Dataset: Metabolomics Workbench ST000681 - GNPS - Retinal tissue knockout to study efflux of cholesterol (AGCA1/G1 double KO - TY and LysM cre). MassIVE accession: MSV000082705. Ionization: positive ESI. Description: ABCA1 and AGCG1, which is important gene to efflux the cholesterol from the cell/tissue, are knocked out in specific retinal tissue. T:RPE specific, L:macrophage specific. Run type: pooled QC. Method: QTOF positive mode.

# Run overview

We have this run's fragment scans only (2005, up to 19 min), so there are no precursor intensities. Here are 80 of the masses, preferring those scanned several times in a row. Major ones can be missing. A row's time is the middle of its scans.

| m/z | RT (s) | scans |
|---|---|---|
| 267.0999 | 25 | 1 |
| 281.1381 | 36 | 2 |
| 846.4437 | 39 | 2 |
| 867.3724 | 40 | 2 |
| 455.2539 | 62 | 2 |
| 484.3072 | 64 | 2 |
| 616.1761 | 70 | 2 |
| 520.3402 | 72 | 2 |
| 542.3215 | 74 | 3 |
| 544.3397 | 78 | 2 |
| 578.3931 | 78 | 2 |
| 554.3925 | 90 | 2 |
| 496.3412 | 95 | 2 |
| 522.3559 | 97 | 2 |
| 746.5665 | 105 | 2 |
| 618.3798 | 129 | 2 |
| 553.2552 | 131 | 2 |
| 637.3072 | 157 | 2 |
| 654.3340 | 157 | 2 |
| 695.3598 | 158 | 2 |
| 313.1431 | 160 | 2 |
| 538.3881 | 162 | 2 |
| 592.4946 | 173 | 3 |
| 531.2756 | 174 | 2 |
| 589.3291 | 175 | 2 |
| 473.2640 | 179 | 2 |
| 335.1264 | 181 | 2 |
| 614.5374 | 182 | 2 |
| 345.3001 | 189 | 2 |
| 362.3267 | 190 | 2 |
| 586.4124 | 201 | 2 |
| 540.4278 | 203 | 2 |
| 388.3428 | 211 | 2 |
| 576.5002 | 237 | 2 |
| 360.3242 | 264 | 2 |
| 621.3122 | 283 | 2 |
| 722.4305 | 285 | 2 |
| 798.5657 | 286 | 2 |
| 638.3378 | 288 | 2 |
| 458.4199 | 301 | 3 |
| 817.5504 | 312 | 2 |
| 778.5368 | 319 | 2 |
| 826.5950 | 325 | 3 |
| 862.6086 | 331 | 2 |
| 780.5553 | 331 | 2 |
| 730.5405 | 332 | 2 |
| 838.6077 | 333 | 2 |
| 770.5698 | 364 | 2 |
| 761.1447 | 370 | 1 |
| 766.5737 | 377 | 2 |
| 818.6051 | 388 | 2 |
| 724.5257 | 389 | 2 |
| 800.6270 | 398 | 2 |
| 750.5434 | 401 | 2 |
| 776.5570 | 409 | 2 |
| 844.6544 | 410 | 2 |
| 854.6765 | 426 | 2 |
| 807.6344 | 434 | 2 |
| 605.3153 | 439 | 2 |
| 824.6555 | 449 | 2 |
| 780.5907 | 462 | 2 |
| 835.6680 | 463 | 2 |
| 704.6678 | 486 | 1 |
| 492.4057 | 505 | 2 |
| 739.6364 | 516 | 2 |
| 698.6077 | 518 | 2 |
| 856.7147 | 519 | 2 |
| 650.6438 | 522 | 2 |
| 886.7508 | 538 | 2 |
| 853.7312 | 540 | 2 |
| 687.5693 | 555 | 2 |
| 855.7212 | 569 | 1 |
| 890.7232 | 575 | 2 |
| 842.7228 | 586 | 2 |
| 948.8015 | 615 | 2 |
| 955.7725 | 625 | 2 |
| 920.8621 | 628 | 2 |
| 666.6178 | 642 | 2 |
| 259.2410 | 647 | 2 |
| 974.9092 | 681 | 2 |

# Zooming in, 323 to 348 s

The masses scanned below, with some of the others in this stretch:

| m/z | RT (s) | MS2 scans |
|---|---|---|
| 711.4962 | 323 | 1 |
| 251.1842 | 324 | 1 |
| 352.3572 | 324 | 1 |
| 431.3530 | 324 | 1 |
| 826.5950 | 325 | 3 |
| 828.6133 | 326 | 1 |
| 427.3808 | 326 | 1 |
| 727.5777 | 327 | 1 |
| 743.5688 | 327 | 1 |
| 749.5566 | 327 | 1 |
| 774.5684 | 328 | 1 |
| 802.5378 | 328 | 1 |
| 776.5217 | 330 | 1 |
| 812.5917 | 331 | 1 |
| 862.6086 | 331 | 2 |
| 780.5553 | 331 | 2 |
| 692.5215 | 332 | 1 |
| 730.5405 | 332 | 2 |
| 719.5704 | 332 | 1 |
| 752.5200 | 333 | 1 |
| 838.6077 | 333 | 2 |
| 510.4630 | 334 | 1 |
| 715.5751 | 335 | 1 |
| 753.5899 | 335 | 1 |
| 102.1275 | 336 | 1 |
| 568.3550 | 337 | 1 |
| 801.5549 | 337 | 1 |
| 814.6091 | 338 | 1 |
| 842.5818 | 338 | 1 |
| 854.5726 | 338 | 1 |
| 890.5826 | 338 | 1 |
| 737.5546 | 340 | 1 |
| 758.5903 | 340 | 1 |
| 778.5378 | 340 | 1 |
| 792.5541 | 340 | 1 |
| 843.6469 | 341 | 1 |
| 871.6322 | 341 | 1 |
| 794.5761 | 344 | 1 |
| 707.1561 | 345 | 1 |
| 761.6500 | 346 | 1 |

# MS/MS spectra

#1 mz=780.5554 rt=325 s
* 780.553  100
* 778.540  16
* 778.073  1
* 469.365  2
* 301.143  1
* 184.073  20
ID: phosphatidylcholine; PC 36:5; C44H78NO8P; [M+H]+. Sum composition; the individual chains are not resolved.
Assigned peaks:
780.553 C44H79NO8P+ (precursor)
184.073 C5H15NO4P+

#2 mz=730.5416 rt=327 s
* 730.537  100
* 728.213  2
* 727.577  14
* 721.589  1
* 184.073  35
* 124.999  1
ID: PC 32:2, C40H76NO8P, [M+H]+; phosphatidylcholine by its class-specific fragments. Sum composition; the individual chains are not resolved.
Assigned peaks:
730.537 C40H77NO8P+ (precursor)
184.073 C5H15NO4P+

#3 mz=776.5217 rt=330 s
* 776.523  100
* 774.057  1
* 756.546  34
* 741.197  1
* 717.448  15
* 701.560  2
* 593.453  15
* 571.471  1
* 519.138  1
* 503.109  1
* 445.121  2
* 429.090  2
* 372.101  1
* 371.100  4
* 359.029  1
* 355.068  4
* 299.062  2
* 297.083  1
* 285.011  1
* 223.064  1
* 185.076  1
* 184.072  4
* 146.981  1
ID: Tentative composition C42H76NNaO8P+.

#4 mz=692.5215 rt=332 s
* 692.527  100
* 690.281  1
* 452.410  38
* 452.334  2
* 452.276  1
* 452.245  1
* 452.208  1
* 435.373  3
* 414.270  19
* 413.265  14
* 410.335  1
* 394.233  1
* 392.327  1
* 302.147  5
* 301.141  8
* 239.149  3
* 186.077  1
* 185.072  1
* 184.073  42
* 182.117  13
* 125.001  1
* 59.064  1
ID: [M+H]+ of PC 29:0, C37H74NO8P (rule-based lipid annotation).
Assigned peaks:
692.527 C37H75NO8P+ (precursor)
452.410 C28H54NO3+
413.265 C19H42O7P+
184.073 C5H15NO4P+
182.117 C10H16NO2+

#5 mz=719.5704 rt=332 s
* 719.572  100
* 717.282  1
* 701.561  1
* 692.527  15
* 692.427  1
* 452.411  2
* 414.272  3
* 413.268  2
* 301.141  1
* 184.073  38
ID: Probably SM 34:1;O3, C39H79N2O7P, as [M+H]+. This ion alone may not settle the call. Confidence 0.71.
Assigned peaks:
719.572 C39H80N2O7P+ (precursor)
452.411 C28H54NO3+
413.268 C19H42O7P+
184.073 C5H15NO4P+

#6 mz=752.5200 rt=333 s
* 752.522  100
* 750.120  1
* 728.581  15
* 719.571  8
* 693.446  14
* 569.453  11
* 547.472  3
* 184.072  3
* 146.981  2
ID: Comes out with scan 2, and the two masses fit one molecule, C40H76NO8P, as [M+H]+ there and [M+Na]+ here. That would make the ion C40H76NNaO8P+.
Assigned peaks:
752.522 C40H76NNaO8P+ (precursor)
693.446 C37H67NaO8P+
146.981 C2H5NaO4P+

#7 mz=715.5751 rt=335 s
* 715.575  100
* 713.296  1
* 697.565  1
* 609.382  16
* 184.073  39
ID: Probably SM 35:2;O2, C40H79N2O6P, as [M+H]+. Confidence 0.81.
Assigned peaks:
715.575 C40H80N2O6P+ (precursor)
184.073 C5H15NO4P+

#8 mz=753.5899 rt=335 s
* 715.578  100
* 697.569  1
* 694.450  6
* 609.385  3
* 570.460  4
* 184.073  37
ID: Probably SM 38:4;O2, C43H81N2O6P, as [M+H]+. Confidence 0.72.
Assigned peaks:
715.578 C40H80N2O6P+
184.073 C5H15NO4P+

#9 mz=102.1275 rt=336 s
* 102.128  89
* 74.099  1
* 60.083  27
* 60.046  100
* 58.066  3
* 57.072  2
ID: Tentative composition C6H16N+. Much of the strong signal is not assigned to this ion.

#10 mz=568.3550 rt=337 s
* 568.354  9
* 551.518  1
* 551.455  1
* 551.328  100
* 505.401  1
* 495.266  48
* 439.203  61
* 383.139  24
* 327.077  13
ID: Likely formula C34H47O4P ([M+NH4]+, ion C34H51NO4P+). Confidence 0.90.
Chance of each structure for C34H47O4P [M+NH4]+:
bis(2,4-ditert-butylphenyl) phenyl phosphate, CC(C)(C)c1ccc(OP(=O)(Oc2ccccc2)Oc2ccc(C(C)(C)C)cc2C(C)(C)C)c(C(C)(C)C)c1: 0.22
CC(C)(C)c1ccc(OP(=O)(Oc2ccc(C(C)(C)C)cc2)Oc2ccc(C(C)(C)C)cc2C(C)(C)C)cc1 (in silico): 0.12
not listed: 0.66
Assigned peaks:
568.354 C34H51NO4P+ (precursor)
551.328 C34H48O4P+
495.266 C30H40O4P+
439.203 C26H32O4P+
383.139 C22H24O4P+
327.077 C18H16O4P+

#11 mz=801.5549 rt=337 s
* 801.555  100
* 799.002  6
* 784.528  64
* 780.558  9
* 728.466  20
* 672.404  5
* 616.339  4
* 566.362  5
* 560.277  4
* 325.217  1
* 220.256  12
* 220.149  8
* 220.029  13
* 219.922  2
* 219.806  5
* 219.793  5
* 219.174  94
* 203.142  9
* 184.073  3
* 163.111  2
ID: [M+NH4]+ of C48H69N3O6; best candidate, uncertain: Irganox 3114, CC(C)(C)c1cc(Cn2c(=O)n(Cc3cc(C(C)(C)C)c(O)c(C(C)(C)C)c3)c(=O)n(Cc3cc(C(C)(C)C)c(O)c(C(C)(C)C)c3)c2=O)cc(C(C)(C)C)c1O. Confidence 0.66. Likely class: Benzene and substituted derivatives.
Chance of each structure for C48H69N3O6 [M+NH4]+:
Irganox 3114, CC(C)(C)c1cc(Cn2c(=O)n(Cc3cc(C(C)(C)C)c(O)c(C(C)(C)C)c3)c(=O)n(Cc3cc(C(C)(C)C)c(O)c(C(C)(C)C)c3)c2=O)cc(C(C)(C)C)c1O: 0.66
not listed: 0.34
Assigned peaks:
801.555 C48H73N4O6+ (precursor)
784.528 C48H70N3O6+
728.466 C44H62N3O6+
672.404 C40H54N3O6+
616.339 C36H46N3O6+
566.362 C38H48NO3+
219.174 C15H23O+
203.142 C14H19O+

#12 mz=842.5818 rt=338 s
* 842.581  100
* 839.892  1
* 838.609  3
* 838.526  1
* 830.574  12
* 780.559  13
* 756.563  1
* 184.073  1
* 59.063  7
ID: Tentative composition C50H76N5O6+. This ion alone may not settle the call.

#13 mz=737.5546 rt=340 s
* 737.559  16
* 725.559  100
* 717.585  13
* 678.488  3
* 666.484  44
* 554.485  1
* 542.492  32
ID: Comes out with scan 7, and together they fit one molecule, C40H79N2O6P, as [M+H]+ there and [M+Na]+ here. A weak lead: SM 35:2;O2, C40H79N2O6P, [M+Na]+. This ion alone may not settle the call. Confidence 0.55.
Assigned peaks:
737.559 C40H79N2NaO6P+ (precursor)
666.484 C36H70NNaO6P+

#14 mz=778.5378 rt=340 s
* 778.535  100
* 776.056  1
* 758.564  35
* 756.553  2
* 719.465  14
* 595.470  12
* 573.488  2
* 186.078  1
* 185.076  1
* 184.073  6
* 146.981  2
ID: Tentative composition C44H77NO8P+.

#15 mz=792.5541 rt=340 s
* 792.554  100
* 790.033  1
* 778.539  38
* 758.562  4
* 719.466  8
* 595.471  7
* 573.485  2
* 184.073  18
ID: Likely formula C45H78NO8P ([M+H]+, ion C45H79NO8P+). A better scan would help confirm this. Confidence 0.75.
Assigned peaks:
792.554 C45H79NO8P+ (precursor)
778.539 C44H77NO8P+
719.466 C41H68O8P+
573.485 C37H65O4+
184.073 C5H15NO4P+

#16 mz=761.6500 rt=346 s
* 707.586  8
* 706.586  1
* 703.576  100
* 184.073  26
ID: Probably SM 38:0;O2, C43H89N2O6P, as [M+H]+. Confidence 0.74.
Assigned peaks:
703.576 C39H80N2O6P+
184.073 C5H15NO4P+

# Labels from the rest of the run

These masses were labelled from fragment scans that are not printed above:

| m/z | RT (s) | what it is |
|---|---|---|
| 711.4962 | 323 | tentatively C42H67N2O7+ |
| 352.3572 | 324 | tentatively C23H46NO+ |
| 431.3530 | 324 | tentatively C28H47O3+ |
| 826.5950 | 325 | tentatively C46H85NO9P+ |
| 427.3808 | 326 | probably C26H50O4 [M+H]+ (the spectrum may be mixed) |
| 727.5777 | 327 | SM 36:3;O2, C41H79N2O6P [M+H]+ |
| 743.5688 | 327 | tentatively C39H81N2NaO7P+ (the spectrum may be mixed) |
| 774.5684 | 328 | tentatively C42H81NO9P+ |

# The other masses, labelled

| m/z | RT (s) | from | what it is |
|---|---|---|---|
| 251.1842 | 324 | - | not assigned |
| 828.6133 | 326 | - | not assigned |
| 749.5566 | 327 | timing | probably [M+Na]+ of the molecule that gives 727.5777 (SM 36:3;O2) |
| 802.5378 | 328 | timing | probably [M+Na]+ of the molecule that gives 780.5553 (PC 36:5) |
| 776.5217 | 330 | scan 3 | tentatively C42H76NNaO8P+ |
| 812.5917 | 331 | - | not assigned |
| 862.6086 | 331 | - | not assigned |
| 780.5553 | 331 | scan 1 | PC 36:5, C44H78NO8P [M+H]+ |
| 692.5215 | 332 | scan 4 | PC 29:0, C37H74NO8P [M+H]+ |
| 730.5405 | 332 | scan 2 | PC 32:2, C40H76NO8P [M+H]+ |
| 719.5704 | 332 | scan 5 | likely SM 34:1;O3, C39H79N2O7P [M+H]+ |
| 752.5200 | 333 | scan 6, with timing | probably [M+Na]+ of the molecule that gives 730.5405 (PC 32:2) |
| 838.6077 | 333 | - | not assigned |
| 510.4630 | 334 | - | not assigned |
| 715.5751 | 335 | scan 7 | likely SM 35:2;O2, C40H79N2O6P [M+H]+ |
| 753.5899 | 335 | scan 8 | likely SM 38:4;O2, C43H81N2O6P [M+H]+ |
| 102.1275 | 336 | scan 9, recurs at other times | tentatively C6H16N+ (the spectrum may be mixed) (perhaps background, or a peak's tail) |
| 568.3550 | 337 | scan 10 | probably C34H47O4P [M+NH4]+ |
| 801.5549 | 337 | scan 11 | tentatively Irganox 3114, C48H69N3O6 [M+NH4]+, usually a lab contaminant |
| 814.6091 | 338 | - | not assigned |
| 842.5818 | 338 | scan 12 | tentatively C50H76N5O6+ |
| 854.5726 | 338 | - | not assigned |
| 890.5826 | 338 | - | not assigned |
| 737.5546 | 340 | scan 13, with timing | probably [M+Na]+ of the molecule that gives 715.5751 (likely SM 35:2;O2) |
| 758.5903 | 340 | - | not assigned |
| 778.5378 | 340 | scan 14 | tentatively C44H77NO8P+ |
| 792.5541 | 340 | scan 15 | probably C45H78NO8P [M+H]+ |
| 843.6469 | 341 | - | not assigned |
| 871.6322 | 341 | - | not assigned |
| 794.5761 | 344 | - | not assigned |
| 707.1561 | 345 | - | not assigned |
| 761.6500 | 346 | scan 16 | likely SM 38:0;O2, C43H89N2O6P [M+H]+ |

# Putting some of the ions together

- At 327 s, 2 masses probably come from one molecule, SM 36:3;O2 (C41H79N2O6P): 727.5777 [M+H]+ and 749.5566 [M+Na]+.
- At 331 s, 2 masses probably come from one molecule, PC 36:5 (C44H78NO8P): 780.5553 [M+H]+ and 802.5378 [M+Na]+.
- At 332 s, 2 masses probably come from one molecule, PC 32:2 (C40H76NO8P): 730.5405 [M+H]+ and 752.5200 [M+Na]+.
- At 335 s, 2 masses probably come from one molecule, likely SM 35:2;O2 (C40H79N2O6P): 715.5751 [M+H]+ and 737.5546 [M+Na]+.